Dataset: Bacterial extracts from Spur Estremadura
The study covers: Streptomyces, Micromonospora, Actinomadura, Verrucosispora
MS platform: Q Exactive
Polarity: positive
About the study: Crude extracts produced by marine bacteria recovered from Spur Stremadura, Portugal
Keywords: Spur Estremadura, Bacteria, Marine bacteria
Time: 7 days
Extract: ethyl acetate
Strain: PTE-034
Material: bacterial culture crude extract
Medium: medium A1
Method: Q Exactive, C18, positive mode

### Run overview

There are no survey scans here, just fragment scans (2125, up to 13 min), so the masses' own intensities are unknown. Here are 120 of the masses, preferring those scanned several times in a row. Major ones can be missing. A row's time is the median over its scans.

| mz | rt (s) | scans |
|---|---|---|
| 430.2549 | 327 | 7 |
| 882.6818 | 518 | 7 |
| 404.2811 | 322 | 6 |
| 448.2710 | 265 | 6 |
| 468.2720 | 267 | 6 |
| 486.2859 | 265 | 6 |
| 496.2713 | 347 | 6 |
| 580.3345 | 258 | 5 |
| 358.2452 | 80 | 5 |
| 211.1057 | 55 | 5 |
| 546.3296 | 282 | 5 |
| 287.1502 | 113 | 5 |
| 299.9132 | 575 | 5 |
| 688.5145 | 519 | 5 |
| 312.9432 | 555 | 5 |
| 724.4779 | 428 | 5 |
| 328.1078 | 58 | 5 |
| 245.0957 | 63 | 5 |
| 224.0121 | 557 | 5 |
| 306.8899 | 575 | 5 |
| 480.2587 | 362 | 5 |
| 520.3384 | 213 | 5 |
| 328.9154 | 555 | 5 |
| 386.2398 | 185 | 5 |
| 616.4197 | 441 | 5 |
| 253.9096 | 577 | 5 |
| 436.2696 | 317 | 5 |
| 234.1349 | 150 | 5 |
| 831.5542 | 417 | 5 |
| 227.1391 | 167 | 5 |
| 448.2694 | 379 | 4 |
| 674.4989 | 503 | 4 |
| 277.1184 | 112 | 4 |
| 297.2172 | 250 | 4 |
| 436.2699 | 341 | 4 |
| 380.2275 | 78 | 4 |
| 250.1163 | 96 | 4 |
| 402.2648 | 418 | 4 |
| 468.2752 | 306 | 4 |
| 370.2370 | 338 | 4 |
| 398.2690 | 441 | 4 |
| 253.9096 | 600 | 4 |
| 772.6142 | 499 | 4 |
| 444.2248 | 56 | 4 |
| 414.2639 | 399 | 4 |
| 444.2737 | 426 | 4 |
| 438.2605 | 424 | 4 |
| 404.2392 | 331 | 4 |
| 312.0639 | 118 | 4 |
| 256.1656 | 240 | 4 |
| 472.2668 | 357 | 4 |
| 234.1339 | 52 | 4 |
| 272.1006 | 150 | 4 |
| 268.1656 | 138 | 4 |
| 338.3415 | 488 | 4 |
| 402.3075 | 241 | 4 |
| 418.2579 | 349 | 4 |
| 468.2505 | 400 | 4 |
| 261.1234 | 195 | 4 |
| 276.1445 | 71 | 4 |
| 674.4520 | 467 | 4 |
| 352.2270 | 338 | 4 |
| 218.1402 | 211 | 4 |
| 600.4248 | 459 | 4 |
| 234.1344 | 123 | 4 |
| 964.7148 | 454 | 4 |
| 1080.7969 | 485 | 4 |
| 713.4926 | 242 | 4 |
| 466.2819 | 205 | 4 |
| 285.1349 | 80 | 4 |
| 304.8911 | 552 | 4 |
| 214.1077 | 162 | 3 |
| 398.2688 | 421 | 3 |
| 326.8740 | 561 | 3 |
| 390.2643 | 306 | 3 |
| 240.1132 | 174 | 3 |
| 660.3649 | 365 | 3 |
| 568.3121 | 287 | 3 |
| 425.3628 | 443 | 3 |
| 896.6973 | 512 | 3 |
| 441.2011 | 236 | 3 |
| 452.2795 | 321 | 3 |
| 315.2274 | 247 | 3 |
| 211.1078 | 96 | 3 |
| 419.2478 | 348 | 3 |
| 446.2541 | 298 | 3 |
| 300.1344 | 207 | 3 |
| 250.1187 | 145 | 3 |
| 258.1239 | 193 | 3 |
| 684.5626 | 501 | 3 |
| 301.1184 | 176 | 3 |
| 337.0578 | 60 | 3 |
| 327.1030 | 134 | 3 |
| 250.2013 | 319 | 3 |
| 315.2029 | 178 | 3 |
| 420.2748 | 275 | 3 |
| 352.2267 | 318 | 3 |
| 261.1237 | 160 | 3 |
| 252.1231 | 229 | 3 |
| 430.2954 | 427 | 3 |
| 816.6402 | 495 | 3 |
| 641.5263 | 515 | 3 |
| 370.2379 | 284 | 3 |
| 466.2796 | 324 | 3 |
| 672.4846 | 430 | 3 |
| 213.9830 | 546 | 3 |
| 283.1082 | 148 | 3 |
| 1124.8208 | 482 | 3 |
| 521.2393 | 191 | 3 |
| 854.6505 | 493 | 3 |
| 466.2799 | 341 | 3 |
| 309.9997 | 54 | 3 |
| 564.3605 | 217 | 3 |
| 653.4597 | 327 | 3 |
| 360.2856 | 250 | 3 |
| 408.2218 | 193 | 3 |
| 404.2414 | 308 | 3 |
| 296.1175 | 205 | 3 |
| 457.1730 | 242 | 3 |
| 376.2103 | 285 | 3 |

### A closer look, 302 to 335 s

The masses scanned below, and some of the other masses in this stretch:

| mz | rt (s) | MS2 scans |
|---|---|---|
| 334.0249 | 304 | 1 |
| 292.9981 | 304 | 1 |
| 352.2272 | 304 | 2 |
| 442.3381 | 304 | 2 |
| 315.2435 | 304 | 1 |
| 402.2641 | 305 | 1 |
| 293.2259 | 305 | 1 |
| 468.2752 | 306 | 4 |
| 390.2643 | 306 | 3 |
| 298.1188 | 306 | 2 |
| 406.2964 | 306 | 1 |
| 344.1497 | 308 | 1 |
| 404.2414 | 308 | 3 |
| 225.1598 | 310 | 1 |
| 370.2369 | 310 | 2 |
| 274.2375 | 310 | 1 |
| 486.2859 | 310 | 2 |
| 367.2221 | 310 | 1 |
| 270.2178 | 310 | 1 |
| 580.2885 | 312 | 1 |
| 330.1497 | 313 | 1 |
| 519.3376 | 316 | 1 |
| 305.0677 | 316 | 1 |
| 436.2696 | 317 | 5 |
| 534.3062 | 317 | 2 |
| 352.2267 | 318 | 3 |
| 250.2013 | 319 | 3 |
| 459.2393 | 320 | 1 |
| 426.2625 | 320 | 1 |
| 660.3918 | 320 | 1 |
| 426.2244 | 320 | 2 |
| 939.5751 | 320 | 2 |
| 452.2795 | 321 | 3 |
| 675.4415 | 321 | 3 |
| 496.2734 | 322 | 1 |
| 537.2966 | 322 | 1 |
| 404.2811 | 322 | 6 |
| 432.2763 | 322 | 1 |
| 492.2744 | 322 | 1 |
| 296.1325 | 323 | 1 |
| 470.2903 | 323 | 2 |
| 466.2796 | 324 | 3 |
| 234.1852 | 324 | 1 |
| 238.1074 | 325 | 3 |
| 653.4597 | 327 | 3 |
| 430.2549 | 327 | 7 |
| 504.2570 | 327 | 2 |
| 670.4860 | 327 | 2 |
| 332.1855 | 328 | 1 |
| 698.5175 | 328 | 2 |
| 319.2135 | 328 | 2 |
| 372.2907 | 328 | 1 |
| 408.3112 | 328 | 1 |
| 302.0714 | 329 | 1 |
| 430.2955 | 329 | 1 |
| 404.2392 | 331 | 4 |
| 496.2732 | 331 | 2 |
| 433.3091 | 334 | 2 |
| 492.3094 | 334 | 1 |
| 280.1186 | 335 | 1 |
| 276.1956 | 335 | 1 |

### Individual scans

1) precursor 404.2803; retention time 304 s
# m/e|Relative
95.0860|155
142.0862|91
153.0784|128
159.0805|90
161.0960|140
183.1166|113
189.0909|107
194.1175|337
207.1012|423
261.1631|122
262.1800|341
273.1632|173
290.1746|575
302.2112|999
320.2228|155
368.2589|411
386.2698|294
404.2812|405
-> C24H38NO4+; most likely C24H37NO4 as [M+H]+. No structure assigned. Confidence 0.97.
Assigned peaks: m/z 404.2812 C24H38NO4+ precursor | m/z 386.2698 C24H36NO3+ (loss of H2O) | m/z 368.2589 C24H34NO2+ (loss of 2 H2O) | m/z 320.2228 C19H30NO3+ (loss of C5H8O) | m/z 302.2112 C19H28NO2+ | m/z 290.1746 C17H24NO3+ | m/z 273.1632 C21H21+ | m/z 262.1800 C16H24NO2+ | m/z 207.1012 C12H15O3+ | m/z 194.1175 C11H16NO2+ | m/z 189.0909 C12H13O2+ | m/z 183.1166 C14H15+ | m/z 161.0960 C11H13O+ | m/z 159.0805 C11H11O+ | m/z 153.0784 C8H11NO2+• | m/z 142.0862 C7H12NO2+ | m/z 95.0860 C7H11+

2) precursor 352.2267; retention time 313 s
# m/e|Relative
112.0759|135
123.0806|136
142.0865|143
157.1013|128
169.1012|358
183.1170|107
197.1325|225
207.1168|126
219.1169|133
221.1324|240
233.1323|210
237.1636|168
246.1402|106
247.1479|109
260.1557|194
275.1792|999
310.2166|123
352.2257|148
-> The ion is C23H30NO2+. Confidence 0.99.
Assigned peaks: m/z 352.2257 C23H30NO2+ precursor | m/z 310.2166 C21H28NO+ (loss of C2H2O) | m/z 275.1792 C21H23+ (loss of C2H7NO2) | m/z 260.1557 C20H20+• | m/z 247.1479 C19H19+ | m/z 246.1402 C19H18+• | m/z 237.1636 C18H21+ | m/z 233.1323 C18H17+ | m/z 221.1324 C17H17+ | m/z 219.1169 C17H15+ | m/z 207.1168 C16H15+ | m/z 197.1325 C15H17+ | m/z 183.1170 C14H15+ | m/z 169.1012 C13H13+ | m/z 157.1013 C12H13+ | m/z 142.0865 C7H12NO2+ | m/z 123.0806 C8H11O+ | m/z 112.0759 C6H10NO+

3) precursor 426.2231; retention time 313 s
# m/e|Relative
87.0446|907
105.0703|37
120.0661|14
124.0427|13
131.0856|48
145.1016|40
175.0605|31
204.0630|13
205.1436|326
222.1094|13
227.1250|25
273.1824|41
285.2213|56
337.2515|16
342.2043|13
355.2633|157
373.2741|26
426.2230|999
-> By mass alone: 131.0856 C10H11+, 87.0446 C4H7O2+. Tentative formulas, best first: C20H32N3O7+ 0.37.

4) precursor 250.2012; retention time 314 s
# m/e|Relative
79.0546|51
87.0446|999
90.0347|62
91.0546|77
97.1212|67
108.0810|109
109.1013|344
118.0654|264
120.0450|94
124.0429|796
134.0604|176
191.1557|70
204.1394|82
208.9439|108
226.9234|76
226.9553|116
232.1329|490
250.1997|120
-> Tentative composition C12H28NO4+. A better scan would help confirm this.

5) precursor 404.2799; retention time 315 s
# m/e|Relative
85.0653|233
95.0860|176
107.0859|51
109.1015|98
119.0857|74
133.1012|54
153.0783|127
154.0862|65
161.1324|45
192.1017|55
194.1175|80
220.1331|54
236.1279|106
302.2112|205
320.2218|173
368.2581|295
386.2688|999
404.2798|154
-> C24H38NO4+; most likely C24H37NO4 as [M+H]+. No structure assigned. A better scan would help confirm this. Confidence 0.89.
Assigned peaks: m/z 404.2798 C24H38NO4+ precursor | m/z 386.2688 C24H36NO3+ (loss of H2O) | m/z 368.2581 C24H34NO2+ (loss of 2 H2O) | m/z 320.2218 C19H30NO3+ (loss of C5H8O) | m/z 302.2112 C19H28NO2+ | m/z 236.1279 C13H18NO3+ | m/z 220.1331 C13H18NO2+ | m/z 194.1175 C11H16NO2+ | m/z 192.1017 C11H14NO2+ | m/z 161.1324 C12H17+ | m/z 154.0862 C8H12NO2+ | m/z 153.0783 C8H11NO2+• | m/z 133.1012 C10H13+ | m/z 119.0857 C9H11+ | m/z 109.1015 C8H13+ | m/z 107.0859 C8H11+ | m/z 95.0860 C7H11+ | m/z 85.0653 C5H9O+

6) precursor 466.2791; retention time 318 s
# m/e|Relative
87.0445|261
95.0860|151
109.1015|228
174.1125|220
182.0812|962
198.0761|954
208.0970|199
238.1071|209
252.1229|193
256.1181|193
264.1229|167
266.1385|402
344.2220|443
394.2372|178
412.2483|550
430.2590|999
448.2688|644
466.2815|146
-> C25H40NO7+; most likely C25H39NO7 as [M+H]+. No structure assigned. Confidence 0.93.
Assigned peaks: m/z 466.2815 C25H40NO7+ precursor | m/z 448.2688 C25H38NO6+ (loss of H2O) | m/z 430.2590 C25H36NO5+ (loss of 2 H2O) | m/z 412.2483 C25H34NO4+ (loss of 3 H2O) | m/z 394.2372 C25H32NO3+ | m/z 344.2220 C21H30NO3+ | m/z 266.1385 C14H20NO4+ | m/z 264.1229 C14H18NO4+ | m/z 256.1181 C12H18NO5+ | m/z 252.1229 C13H18NO4+ | m/z 238.1071 C12H16NO4+ | m/z 208.0970 C11H14NO3+ | m/z 198.0761 C9H12NO4+ | m/z 182.0812 C9H12NO3+ | m/z 174.1125 C8H16NO3+ | m/z 109.1015 C8H13+ | m/z 95.0860 C7H11+ | m/z 87.0445 C4H7O2+

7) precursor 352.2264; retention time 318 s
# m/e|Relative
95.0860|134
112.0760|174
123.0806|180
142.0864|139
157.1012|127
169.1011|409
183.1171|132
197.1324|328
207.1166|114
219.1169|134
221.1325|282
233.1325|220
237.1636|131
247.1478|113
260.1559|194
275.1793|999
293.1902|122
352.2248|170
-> The ion is C23H30NO2+. Confidence 0.99.
Assigned peaks: m/z 352.2248 C23H30NO2+ precursor | m/z 293.1902 C21H25O+ (loss of C2H5NO) | m/z 275.1793 C21H23+ (loss of C2H7NO2) | m/z 260.1559 C20H20+• | m/z 247.1478 C19H19+ | m/z 237.1636 C18H21+ | m/z 233.1325 C18H17+ | m/z 221.1325 C17H17+ | m/z 219.1169 C17H15+ | m/z 207.1166 C16H15+ | m/z 197.1324 C15H17+ | m/z 183.1171 C14H15+ | m/z 169.1011 C13H13+ | m/z 157.1012 C12H13+ | m/z 142.0864 C7H12NO2+ | m/z 123.0806 C8H11O+ | m/z 112.0760 C6H10NO+ | m/z 95.0860 C7H11+

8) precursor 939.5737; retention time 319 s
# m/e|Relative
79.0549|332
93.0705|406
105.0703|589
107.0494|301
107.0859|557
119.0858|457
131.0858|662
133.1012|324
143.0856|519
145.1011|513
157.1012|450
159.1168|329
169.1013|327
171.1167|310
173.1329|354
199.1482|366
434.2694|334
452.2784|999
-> The ion is C56H79N2O10+. This ion alone may not settle the call. Confidence 0.97.
Assigned peaks: m/z 452.2784 C28H38NO4+ | m/z 434.2694 C28H36NO3+ | m/z 199.1482 C15H19+ | m/z 173.1329 C13H17+ | m/z 171.1167 C13H15+ | m/z 169.1013 C13H13+ | m/z 159.1168 C12H15+ | m/z 157.1012 C12H13+ | m/z 145.1011 C11H13+ | m/z 143.0856 C11H11+ | m/z 133.1012 C10H13+ | m/z 131.0858 C10H11+ | m/z 119.0858 C9H11+ | m/z 107.0859 C8H11+ | m/z 107.0494 C7H7O+ | m/z 105.0703 C8H9+ | m/z 93.0705 C7H9+ | m/z 79.0549 C6H7+

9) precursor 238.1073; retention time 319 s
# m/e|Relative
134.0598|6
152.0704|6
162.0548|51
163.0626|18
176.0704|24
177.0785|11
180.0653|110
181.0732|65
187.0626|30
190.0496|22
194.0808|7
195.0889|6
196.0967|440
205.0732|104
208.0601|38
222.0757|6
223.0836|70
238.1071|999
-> The ion is C12H16NO4+. Confidence 0.99. Class: Quinolines and derivatives.
Assigned peaks: m/z 238.1071 C12H16NO4+ precursor | m/z 223.0836 C11H13NO4+• | m/z 208.0601 C10H10NO4+ (loss of C2H6) | m/z 205.0732 C11H11NO3+• | m/z 196.0967 C10H14NO3+ (loss of C2H2O) | m/z 190.0496 C10H8NO3+ | m/z 181.0732 C9H11NO3+• | m/z 180.0653 C9H10NO3+ (loss of C3H6O) | m/z 176.0704 C10H10NO2+ (loss of C2H6O2) | m/z 162.0548 C9H8NO2+ (loss of C3H8O2)

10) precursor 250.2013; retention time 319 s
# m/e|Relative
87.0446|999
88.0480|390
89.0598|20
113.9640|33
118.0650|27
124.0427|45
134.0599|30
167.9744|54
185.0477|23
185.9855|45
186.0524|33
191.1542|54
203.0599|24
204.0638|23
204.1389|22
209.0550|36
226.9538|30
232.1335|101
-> C12H28NO4+; most likely C12H24O4 as [M+NH4]+. No structure assigned. Confidence 0.74.
Structure candidates for C12H24O4 [M+NH4]+, most likely first: 2-(2-hexoxyethoxy)ethyl acetate, CCCCCCOCCOCCOC(C)=O (in silico) 0.15 | not listed 0.85
Assigned peaks: m/z 87.0446 C4H7O2+

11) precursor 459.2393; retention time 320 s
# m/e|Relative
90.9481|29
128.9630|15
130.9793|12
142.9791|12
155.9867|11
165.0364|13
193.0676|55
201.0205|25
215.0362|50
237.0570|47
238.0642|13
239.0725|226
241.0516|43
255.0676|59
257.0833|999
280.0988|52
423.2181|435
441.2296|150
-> Neutral losses: H2O to 441.2296, 2 H2O to 423.2181.

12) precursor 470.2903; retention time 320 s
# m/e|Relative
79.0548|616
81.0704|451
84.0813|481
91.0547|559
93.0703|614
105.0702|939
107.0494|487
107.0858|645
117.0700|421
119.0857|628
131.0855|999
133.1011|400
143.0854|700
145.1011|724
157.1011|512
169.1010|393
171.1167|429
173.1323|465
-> Tentatively CC1=CC=CC=CC(O)CC(O)C(O)C(O)C(C)C=CC=CC=CC(=O)NC(C)CC=CC=C1 or a related isomer (C28H39NO5, [M+H]+). Confidence 0.50.
Assigned peaks: m/z 173.1323 C13H17+ | m/z 171.1167 C13H15+ | m/z 169.1010 C13H13+ | m/z 157.1011 C12H13+ | m/z 145.1011 C11H13+ | m/z 143.0854 C11H11+ | m/z 133.1011 C10H13+ | m/z 131.0855 C10H11+ | m/z 119.0857 C9H11+ | m/z 117.0700 C9H9+ | m/z 107.0858 C8H11+ | m/z 107.0494 C7H7O+ | m/z 105.0702 C8H9+ | m/z 93.0703 C7H9+ | m/z 91.0547 C7H7+ | m/z 84.0813 C5H10N+ | m/z 81.0704 C6H9+ | m/z 79.0548 C6H7+

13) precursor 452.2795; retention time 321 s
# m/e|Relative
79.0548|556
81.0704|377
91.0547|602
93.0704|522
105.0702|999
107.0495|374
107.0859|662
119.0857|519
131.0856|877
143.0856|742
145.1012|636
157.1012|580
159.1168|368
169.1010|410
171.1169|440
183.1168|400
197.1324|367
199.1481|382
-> Elutes with scan 12, and together they fit one molecule, C28H39NO5, as [M+H]+ there and [M+H-H2O]+ here. So this ion is probably C28H38NO4+.
Assigned peaks: m/z 199.1481 C15H19+ | m/z 197.1324 C15H17+ | m/z 183.1168 C14H15+ | m/z 171.1169 C13H15+ | m/z 169.1010 C13H13+ | m/z 159.1168 C12H15+ | m/z 157.1012 C12H13+ | m/z 145.1012 C11H13+ | m/z 143.0856 C11H11+ | m/z 131.0856 C10H11+ | m/z 119.0857 C9H11+ | m/z 107.0859 C8H11+ | m/z 107.0495 C7H7O+ | m/z 105.0702 C8H9+ | m/z 93.0704 C7H9+ | m/z 91.0547 C7H7+ | m/z 81.0704 C6H9+ | m/z 79.0548 C6H7+

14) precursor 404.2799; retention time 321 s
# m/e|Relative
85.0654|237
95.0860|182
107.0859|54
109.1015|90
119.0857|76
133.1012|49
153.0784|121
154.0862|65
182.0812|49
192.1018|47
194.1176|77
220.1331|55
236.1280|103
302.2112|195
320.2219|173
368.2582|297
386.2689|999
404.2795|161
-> Formula only (level 4): C24H37NO4, [M+H]+.
Assigned peaks: m/z 404.2795 C24H38NO4+ precursor | m/z 386.2689 C24H36NO3+ (loss of H2O) | m/z 368.2582 C24H34NO2+ (loss of 2 H2O) | m/z 320.2219 C19H30NO3+ (loss of C5H8O) | m/z 302.2112 C19H28NO2+ | m/z 236.1280 C13H18NO3+ | m/z 220.1331 C13H18NO2+ | m/z 194.1176 C11H16NO2+ | m/z 192.1018 C11H14NO2+ | m/z 182.0812 C9H12NO3+ | m/z 154.0862 C8H12NO2+ | m/z 153.0784 C8H11NO2+• | m/z 133.1012 C10H13+ | m/z 119.0857 C9H11+ | m/z 109.1015 C8H13+ | m/z 107.0859 C8H11+ | m/z 95.0860 C7H11+ | m/z 85.0654 C5H9O+

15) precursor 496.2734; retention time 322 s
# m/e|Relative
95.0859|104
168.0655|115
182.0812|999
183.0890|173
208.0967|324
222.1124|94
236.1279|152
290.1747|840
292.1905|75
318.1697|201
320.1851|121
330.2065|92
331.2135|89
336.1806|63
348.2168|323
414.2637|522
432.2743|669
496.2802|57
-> Tentative formulas, best first: C26H42NO6S+ 0.60. Under C26H42NO6S+: assigned ions: 432.2743 C25H38NO5+, 414.2637 C25H36NO4+, 348.2168 C20H30NO4+, 336.1806 C18H26NO5+, 331.2135 C17H31O6+, 330.2065 C20H28NO3+, 320.1851 C18H26NO4+, 318.1697 C18H24NO4+, 292.1905 C17H26NO3+, 290.1747 C17H24NO3+, 236.1279 C13H18NO3+, 222.1124 C12H16NO3+, 208.0967 C11H14NO3+, 182.0812 C9H12NO3+, 168.0655 C8H10NO3+, 95.0859 C7H11+.

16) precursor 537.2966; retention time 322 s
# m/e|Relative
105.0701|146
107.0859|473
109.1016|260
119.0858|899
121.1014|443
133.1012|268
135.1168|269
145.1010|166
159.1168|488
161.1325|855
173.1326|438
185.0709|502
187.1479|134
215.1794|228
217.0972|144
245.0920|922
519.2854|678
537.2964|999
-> Tentative composition C31H41N2O6+. Confidence 0.58.
Assigned peaks: m/z 537.2964 C31H41N2O6+ precursor | m/z 519.2854 C31H39N2O5+ (loss of H2O) | m/z 245.0920 C13H13N2O3+ | m/z 217.0972 C12H13N2O2+ | m/z 215.1794 C16H23+ | m/z 187.1479 C14H19+ | m/z 185.0709 C11H9N2O+ | m/z 173.1326 C13H17+ | m/z 161.1325 C12H17+ | m/z 159.1168 C12H15+ | m/z 145.1010 C11H13+ | m/z 135.1168 C10H15+ | m/z 133.1012 C10H13+ | m/z 121.1014 C9H13+ | m/z 119.0858 C9H11+ | m/z 109.1016 C8H13+ | m/z 107.0859 C8H11+ | m/z 105.0701 C8H9+

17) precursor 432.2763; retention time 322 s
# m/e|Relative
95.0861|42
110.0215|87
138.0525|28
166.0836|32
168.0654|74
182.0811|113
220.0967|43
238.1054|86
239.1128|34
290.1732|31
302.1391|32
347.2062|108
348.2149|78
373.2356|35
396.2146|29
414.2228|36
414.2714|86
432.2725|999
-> Tentative composition C25H38NO5+. Confidence 0.63.
Assigned peaks: m/z 432.2725 C25H38NO5+ precursor | m/z 373.2356 C23H33O4+ (loss of C2H5NO) | m/z 302.1391 C17H20NO4+ | m/z 220.0967 C12H14NO3+ | m/z 182.0811 C9H12NO3+ | m/z 168.0654 C8H10NO3+ | m/z 95.0861 C7H11+

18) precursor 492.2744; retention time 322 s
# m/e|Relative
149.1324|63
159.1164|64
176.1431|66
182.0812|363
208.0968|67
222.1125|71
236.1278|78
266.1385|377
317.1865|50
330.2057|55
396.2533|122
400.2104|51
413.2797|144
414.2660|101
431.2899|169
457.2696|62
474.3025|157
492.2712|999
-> Elutes with scan 12, and together they fit one molecule, C28H39NO5, as [M+H]+ there and [M+Na]+ here. That would make the ion C28H39NNaO5+.
Assigned peaks: m/z 492.2712 C28H39NNaO5+ precursor | m/z 414.2660 C25H36NO4+ (loss of C3H3NaO) | m/z 317.1865 C21H26NaO+ | m/z 266.1385 C14H20NO4+ | m/z 236.1278 C13H18NO3+ | m/z 222.1125 C12H16NO3+ | m/z 208.0968 C11H14NO3+ | m/z 182.0812 C9H12NO3+ | m/z 176.1431 C12H18N+ | m/z 159.1164 C12H15+ | m/z 149.1324 C11H17+

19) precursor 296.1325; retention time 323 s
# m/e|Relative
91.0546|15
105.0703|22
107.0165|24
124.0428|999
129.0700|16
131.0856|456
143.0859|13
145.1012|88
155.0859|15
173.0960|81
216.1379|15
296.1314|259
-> C15H22NO3S+; most likely C15H21NO3S as [M+H]+. No structure assigned. Confidence 0.86.
Structure candidates for C15H21NO3S [M+H]+, most likely first: 3-cyclopropyl-N-(2-methylsulfonylethyl)-3-phenylpropanamide, CS(=O)(=O)CCNC(=O)CC(c1ccccc1)C1CC1 0.42 | not listed 0.58
Assigned peaks: m/z 296.1314 C15H22NO3S+ precursor | m/z 173.0960 C12H13O+ | m/z 145.1012 C11H13+ | m/z 131.0856 C10H11+ | m/z 124.0428 C3H10NO2S+

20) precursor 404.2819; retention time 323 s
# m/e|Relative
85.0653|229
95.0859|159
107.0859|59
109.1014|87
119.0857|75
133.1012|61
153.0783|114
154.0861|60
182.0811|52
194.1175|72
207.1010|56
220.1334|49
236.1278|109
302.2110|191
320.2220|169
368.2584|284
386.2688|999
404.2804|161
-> Tentative formulas, best first: C24H38NO4+ 0.89. Top candidate: [M+H]+ of C24H37NO4. Under C24H38NO4+: peaks explained: 386.2688 C24H36NO3+, 368.2584 C24H34NO2+, 320.2220 C19H30NO3+, 302.2110 C19H28NO2+, 236.1278 C13H18NO3+, 220.1334 C13H18NO2+, 207.1010 C12H15O3+, 194.1175 C11H16NO2+, 182.0811 C9H12NO3+, 154.0861 C8H12NO2+, 133.1012 C10H13+, 119.0857 C9H11+, 109.1014 C8H13+, 107.0859 C8H11+, 95.0859 C7H11+, 85.0653 C5H9O+. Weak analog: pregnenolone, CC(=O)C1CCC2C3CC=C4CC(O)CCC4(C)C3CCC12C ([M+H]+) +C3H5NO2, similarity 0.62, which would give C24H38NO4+.

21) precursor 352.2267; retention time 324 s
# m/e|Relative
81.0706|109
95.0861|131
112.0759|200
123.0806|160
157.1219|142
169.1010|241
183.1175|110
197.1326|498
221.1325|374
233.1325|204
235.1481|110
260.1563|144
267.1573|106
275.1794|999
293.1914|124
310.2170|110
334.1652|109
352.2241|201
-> The ion is C23H30NO2+. Confidence 0.99.
Assigned peaks: m/z 352.2241 C23H30NO2+ precursor | m/z 310.2170 C21H28NO+ (loss of C2H2O) | m/z 293.1914 C21H25O+ (loss of C2H5NO) | m/z 275.1794 C21H23+ (loss of C2H7NO2) | m/z 260.1563 C20H20+• | m/z 235.1481 C18H19+ | m/z 233.1325 C18H17+ | m/z 221.1325 C17H17+ | m/z 197.1326 C15H17+ | m/z 183.1175 C14H15+ | m/z 169.1010 C13H13+ | m/z 157.1219 C9H17O2+ | m/z 123.0806 C8H11O+ | m/z 112.0759 C6H10NO+ | m/z 95.0861 C7H11+ | m/z 81.0706 C6H9+

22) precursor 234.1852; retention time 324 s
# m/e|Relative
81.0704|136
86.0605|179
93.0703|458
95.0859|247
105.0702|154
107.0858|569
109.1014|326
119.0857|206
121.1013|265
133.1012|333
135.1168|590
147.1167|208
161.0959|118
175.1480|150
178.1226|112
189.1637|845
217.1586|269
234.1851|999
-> C15H24NO+; most likely C15H23NO as [M+H]+. No structure assigned. Confidence 0.85.
Assigned peaks: m/z 234.1851 C15H24NO+ precursor | m/z 217.1586 C15H21O+ (loss of NH3) | m/z 189.1637 C14H21+ (loss of CH3NO) | m/z 178.1226 C11H16NO+ (loss of C4H8) | m/z 175.1480 C13H19+ (loss of C2H5NO) | m/z 161.0959 C11H13O+ (loss of C4H11N) | m/z 147.1167 C11H15+ (loss of C4H9NO) | m/z 135.1168 C10H15+ (loss of C5H9NO) | m/z 133.1012 C10H13+ | m/z 121.1013 C9H13+ | m/z 119.0857 C9H11+ | m/z 109.1014 C8H13+ | m/z 107.0858 C8H11+ | m/z 105.0702 C8H9+ | m/z 95.0859 C7H11+ | m/z 93.0703 C7H9+ | m/z 86.0605 C4H8NO+ | m/z 81.0704 C6H9+

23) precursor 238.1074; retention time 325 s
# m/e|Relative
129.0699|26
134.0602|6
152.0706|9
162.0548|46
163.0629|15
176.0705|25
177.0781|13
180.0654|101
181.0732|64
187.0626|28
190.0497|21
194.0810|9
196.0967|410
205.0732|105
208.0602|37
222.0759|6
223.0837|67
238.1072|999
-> The ion is C12H16NO4+. Confidence 0.99. Class: Quinolines and derivatives.
Assigned peaks: m/z 238.1072 C12H16NO4+ precursor | m/z 223.0837 C11H13NO4+• | m/z 208.0602 C10H10NO4+ (loss of C2H6) | m/z 205.0732 C11H11NO3+• | m/z 196.0967 C10H14NO3+ (loss of C2H2O) | m/z 190.0497 C10H8NO3+ | m/z 181.0732 C9H11NO3+• | m/z 180.0654 C9H10NO3+ (loss of C3H6O) | m/z 176.0705 C10H10NO2+ (loss of C2H6O2) | m/z 162.0548 C9H8NO2+ (loss of C3H8O2) | m/z 129.0699 C10H9+

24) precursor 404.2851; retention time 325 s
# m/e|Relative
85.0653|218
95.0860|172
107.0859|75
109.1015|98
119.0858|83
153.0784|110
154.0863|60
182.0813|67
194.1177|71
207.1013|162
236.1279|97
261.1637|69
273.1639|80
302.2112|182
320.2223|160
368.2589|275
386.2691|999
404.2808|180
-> By mass alone: 119.0858 C9H11+, 109.1015 C8H13+, 107.0859 C8H11+, 95.0860 C7H11+, 85.0653 C5H9O+.

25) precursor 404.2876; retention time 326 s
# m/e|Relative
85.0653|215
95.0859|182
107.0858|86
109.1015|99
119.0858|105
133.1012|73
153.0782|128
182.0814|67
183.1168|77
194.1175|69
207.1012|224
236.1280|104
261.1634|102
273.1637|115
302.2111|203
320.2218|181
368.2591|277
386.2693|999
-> By mass alone: 133.1012 C10H13+, 119.0858 C9H11+, 109.1015 C8H13+, 107.0858 C8H11+, 95.0859 C7H11+, 85.0653 C5H9O+.

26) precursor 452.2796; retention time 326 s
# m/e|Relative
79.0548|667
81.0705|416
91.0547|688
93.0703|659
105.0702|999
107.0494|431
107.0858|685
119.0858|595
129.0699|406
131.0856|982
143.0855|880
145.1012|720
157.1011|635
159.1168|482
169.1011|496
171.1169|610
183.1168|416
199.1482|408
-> Appears at about the same time as scan 12, and the two masses fit one molecule, C28H39NO5, as [M+H]+ there and [M+H-H2O]+ here. From this scan alone: Tentative formulas, best first: C28H38NO4+ 0.59. Under C28H38NO4+: fragments: 199.1482 C15H19+, 183.1168 C14H15+, 171.1169 C13H15+, 169.1011 C13H13+, 159.1168 C12H15+, 157.1011 C12H13+, 145.1012 C11H13+, 143.0855 C11H11+, 131.0856 C10H11+, 129.0699 C10H9+, 119.0858 C9H11+, 107.0858 C8H11+, 107.0494 C7H7O+, 105.0702 C8H9+, 93.0703 C7H9+, 91.0547 C7H7+, 81.0705 C6H9+, 79.0548 C6H7+.

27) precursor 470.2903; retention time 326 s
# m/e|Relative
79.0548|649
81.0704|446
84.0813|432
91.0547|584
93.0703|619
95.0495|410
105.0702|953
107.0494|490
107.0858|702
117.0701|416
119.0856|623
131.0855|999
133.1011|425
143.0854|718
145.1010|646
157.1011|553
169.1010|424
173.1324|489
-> Tentatively CC1=CC=CC=CC(O)CC(O)C(O)C(O)C(C)C=CC=CC=CC(=O)NC(C)CC=CC=C1 or a related isomer (C28H39NO5, [M+H]+). Confidence 0.50.
Assigned peaks: m/z 173.1324 C13H17+ | m/z 169.1010 C13H13+ | m/z 157.1011 C12H13+ | m/z 145.1010 C11H13+ | m/z 143.0854 C11H11+ | m/z 133.1011 C10H13+ | m/z 131.0855 C10H11+ | m/z 119.0856 C9H11+ | m/z 117.0701 C9H9+ | m/z 107.0858 C8H11+ | m/z 107.0494 C7H7O+ | m/z 105.0702 C8H9+ | m/z 95.0495 C6H7O+ | m/z 93.0703 C7H9+ | m/z 91.0547 C7H7+ | m/z 84.0813 C5H10N+ | m/z 81.0704 C6H9+ | m/z 79.0548 C6H7+

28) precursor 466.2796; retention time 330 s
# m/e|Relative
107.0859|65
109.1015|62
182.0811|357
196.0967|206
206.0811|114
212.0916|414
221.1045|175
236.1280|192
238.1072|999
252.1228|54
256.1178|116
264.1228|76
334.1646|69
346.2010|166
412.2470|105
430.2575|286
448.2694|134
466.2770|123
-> C25H40NO7+; most likely C25H39NO7 as [M+H]+. No structure assigned. Confidence 0.95.
Assigned peaks: m/z 466.2770 C25H40NO7+ precursor | m/z 448.2694 C25H38NO6+ (loss of H2O) | m/z 430.2575 C25H36NO5+ (loss of 2 H2O) | m/z 412.2470 C25H34NO4+ (loss of 3 H2O) | m/z 346.2010 C20H28NO4+ | m/z 334.1646 C18H24NO5+ | m/z 264.1228 C14H18NO4+ | m/z 256.1178 C12H18NO5+ | m/z 252.1228 C13H18NO4+ | m/z 238.1072 C12H16NO4+ | m/z 236.1280 C13H18NO3+ | m/z 221.1045 C12H15NO3+• | m/z 212.0916 C10H14NO4+ | m/z 206.0811 C11H12NO3+ | m/z 196.0967 C10H14NO3+ | m/z 182.0811 C9H12NO3+ | m/z 109.1015 C8H13+ | m/z 107.0859 C8H11+

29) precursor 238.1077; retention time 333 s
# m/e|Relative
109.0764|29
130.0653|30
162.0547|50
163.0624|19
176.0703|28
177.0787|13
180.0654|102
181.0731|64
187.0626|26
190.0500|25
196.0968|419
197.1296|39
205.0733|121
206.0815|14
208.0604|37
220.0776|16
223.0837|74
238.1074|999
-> C12H16NO4+; most likely C12H15NO4 as [M+H]+. No structure assigned. Confidence 0.97.
Structure candidates for C12H15NO4 [M+H]+, most likely first: 5,6,7-trimethoxy-2,3-dihydro-1H-quinolin-4-one, COc1cc2c(c(OC)c1OC)C(=O)CCN2 0.09 | 6,7,8-trimethoxy-3,4-dihydro-1H-quinolin-2-one, COc1cc2c(c(OC)c1OC)NC(=O)CC2 0.07 | not listed 0.84
Assigned peaks: m/z 238.1074 C12H16NO4+ precursor | m/z 223.0837 C11H13NO4+• | m/z 208.0604 C10H10NO4+ (loss of C2H6) | m/z 205.0733 C11H11NO3+• | m/z 196.0968 C10H14NO3+ (loss of C2H2O) | m/z 190.0500 C10H8NO3+ | m/z 181.0731 C9H11NO3+• | m/z 180.0654 C9H10NO3+ (loss of C3H6O) | m/z 176.0703 C10H10NO2+ (loss of C2H6O2) | m/z 162.0547 C9H8NO2+ (loss of C3H8O2) | m/z 130.0653 C9H8N+

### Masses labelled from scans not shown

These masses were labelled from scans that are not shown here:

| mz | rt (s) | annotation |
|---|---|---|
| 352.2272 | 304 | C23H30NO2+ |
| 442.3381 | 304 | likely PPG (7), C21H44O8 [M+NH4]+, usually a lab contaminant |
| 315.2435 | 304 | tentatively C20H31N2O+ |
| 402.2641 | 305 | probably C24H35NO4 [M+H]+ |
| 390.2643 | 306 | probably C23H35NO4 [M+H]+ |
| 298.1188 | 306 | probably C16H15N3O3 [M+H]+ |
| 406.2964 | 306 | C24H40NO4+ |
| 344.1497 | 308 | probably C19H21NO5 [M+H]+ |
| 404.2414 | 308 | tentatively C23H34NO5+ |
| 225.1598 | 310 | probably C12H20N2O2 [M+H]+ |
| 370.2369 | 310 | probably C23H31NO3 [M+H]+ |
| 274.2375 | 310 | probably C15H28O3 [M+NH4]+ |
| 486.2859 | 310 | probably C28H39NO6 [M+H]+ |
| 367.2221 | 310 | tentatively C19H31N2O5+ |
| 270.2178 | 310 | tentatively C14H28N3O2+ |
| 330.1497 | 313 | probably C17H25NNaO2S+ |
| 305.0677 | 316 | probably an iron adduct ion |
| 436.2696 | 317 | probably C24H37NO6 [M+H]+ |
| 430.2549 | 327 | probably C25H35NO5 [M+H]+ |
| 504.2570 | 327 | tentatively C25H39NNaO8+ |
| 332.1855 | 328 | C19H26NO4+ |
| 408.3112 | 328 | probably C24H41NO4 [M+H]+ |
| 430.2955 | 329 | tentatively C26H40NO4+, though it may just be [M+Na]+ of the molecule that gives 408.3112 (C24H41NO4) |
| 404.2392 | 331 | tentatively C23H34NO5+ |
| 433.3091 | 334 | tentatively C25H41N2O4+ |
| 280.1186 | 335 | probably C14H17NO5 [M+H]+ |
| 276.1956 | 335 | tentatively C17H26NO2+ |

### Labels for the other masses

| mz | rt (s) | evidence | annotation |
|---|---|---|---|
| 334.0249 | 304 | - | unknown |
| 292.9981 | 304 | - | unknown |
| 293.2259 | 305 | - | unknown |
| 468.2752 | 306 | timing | probably [M+H-H2O]+ of the molecule that gives 486.2859 (C28H39NO6) |
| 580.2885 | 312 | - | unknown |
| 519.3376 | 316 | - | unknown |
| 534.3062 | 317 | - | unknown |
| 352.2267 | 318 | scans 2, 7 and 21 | C23H30NO2+ |
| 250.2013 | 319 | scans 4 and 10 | probably C12H24O4 [M+NH4]+ |
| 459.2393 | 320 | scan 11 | unknown |
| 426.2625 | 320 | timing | probably [M+Na]+ of the molecule that gives 404.2811 (C24H37NO4) |
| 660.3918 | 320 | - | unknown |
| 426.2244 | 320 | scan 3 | unknown |
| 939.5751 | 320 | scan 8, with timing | probably [2M+H]+ of the molecule that gives 470.2903 (C28H39NO5) |
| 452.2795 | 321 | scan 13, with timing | probably [M+H-H2O]+ of the molecule that gives 470.2903 (C28H39NO5) |
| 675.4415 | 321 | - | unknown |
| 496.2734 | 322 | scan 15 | unknown |
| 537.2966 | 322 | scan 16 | tentatively C31H41N2O6+ |
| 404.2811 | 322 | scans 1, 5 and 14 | probably C24H37NO4 [M+H]+ |
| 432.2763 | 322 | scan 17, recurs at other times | tentatively C25H38NO5+ (perhaps background, or a peak's tail) |
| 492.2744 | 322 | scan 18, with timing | probably [M+Na]+ of the molecule that gives 470.2903 (C28H39NO5) |
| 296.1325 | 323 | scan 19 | probably C15H21NO3S [M+H]+ |
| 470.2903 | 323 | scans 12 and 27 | tentatively CC1=CC=CC=CC(O)CC(O)C(O)C(O)C(C)C=CC=CC=CC(=O)NC(C)CC=CC=C1 or an isomer, C28H39NO5 [M+H]+ |
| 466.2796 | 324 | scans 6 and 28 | probably C25H39NO7 [M+H]+ |
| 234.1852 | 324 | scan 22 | probably C15H23NO [M+H]+ |
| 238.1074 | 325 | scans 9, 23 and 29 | probably C12H15NO4 [M+H]+ |
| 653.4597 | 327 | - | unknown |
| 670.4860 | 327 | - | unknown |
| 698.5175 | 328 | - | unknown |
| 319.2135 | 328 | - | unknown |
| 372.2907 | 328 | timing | probably [M+H-2H2O]+ of the molecule that gives 408.3112 (C24H41NO4) |
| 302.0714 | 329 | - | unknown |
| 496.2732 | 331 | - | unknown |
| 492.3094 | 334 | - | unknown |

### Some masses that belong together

- At 310 s, 2 masses probably come from one molecule, C28H39NO6: 486.2859 [M+H]+ and 468.2752 [M+H-H2O]+.
- At 322 s, 2 masses probably come from one molecule, C24H37NO4: 404.2811 [M+H]+ and 426.2625 [M+Na]+.
- At 323 s, 4 masses probably come from one molecule, tentatively CC1=CC=CC=CC(O)CC(O)C(O)C(O)C(C)C=CC=CC=CC(=O)NC(C)CC=CC=C1 or an isomer (C28H39NO5): 470.2903 [M+H]+, 492.2744 [M+Na]+, 452.2795 [M+H-H2O]+ and 939.5751 [2M+H]+.
- At 328 s, 2 masses probably come from one molecule, C24H41NO4: 408.3112 [M+H]+ and 372.2907 [M+H-2H2O]+.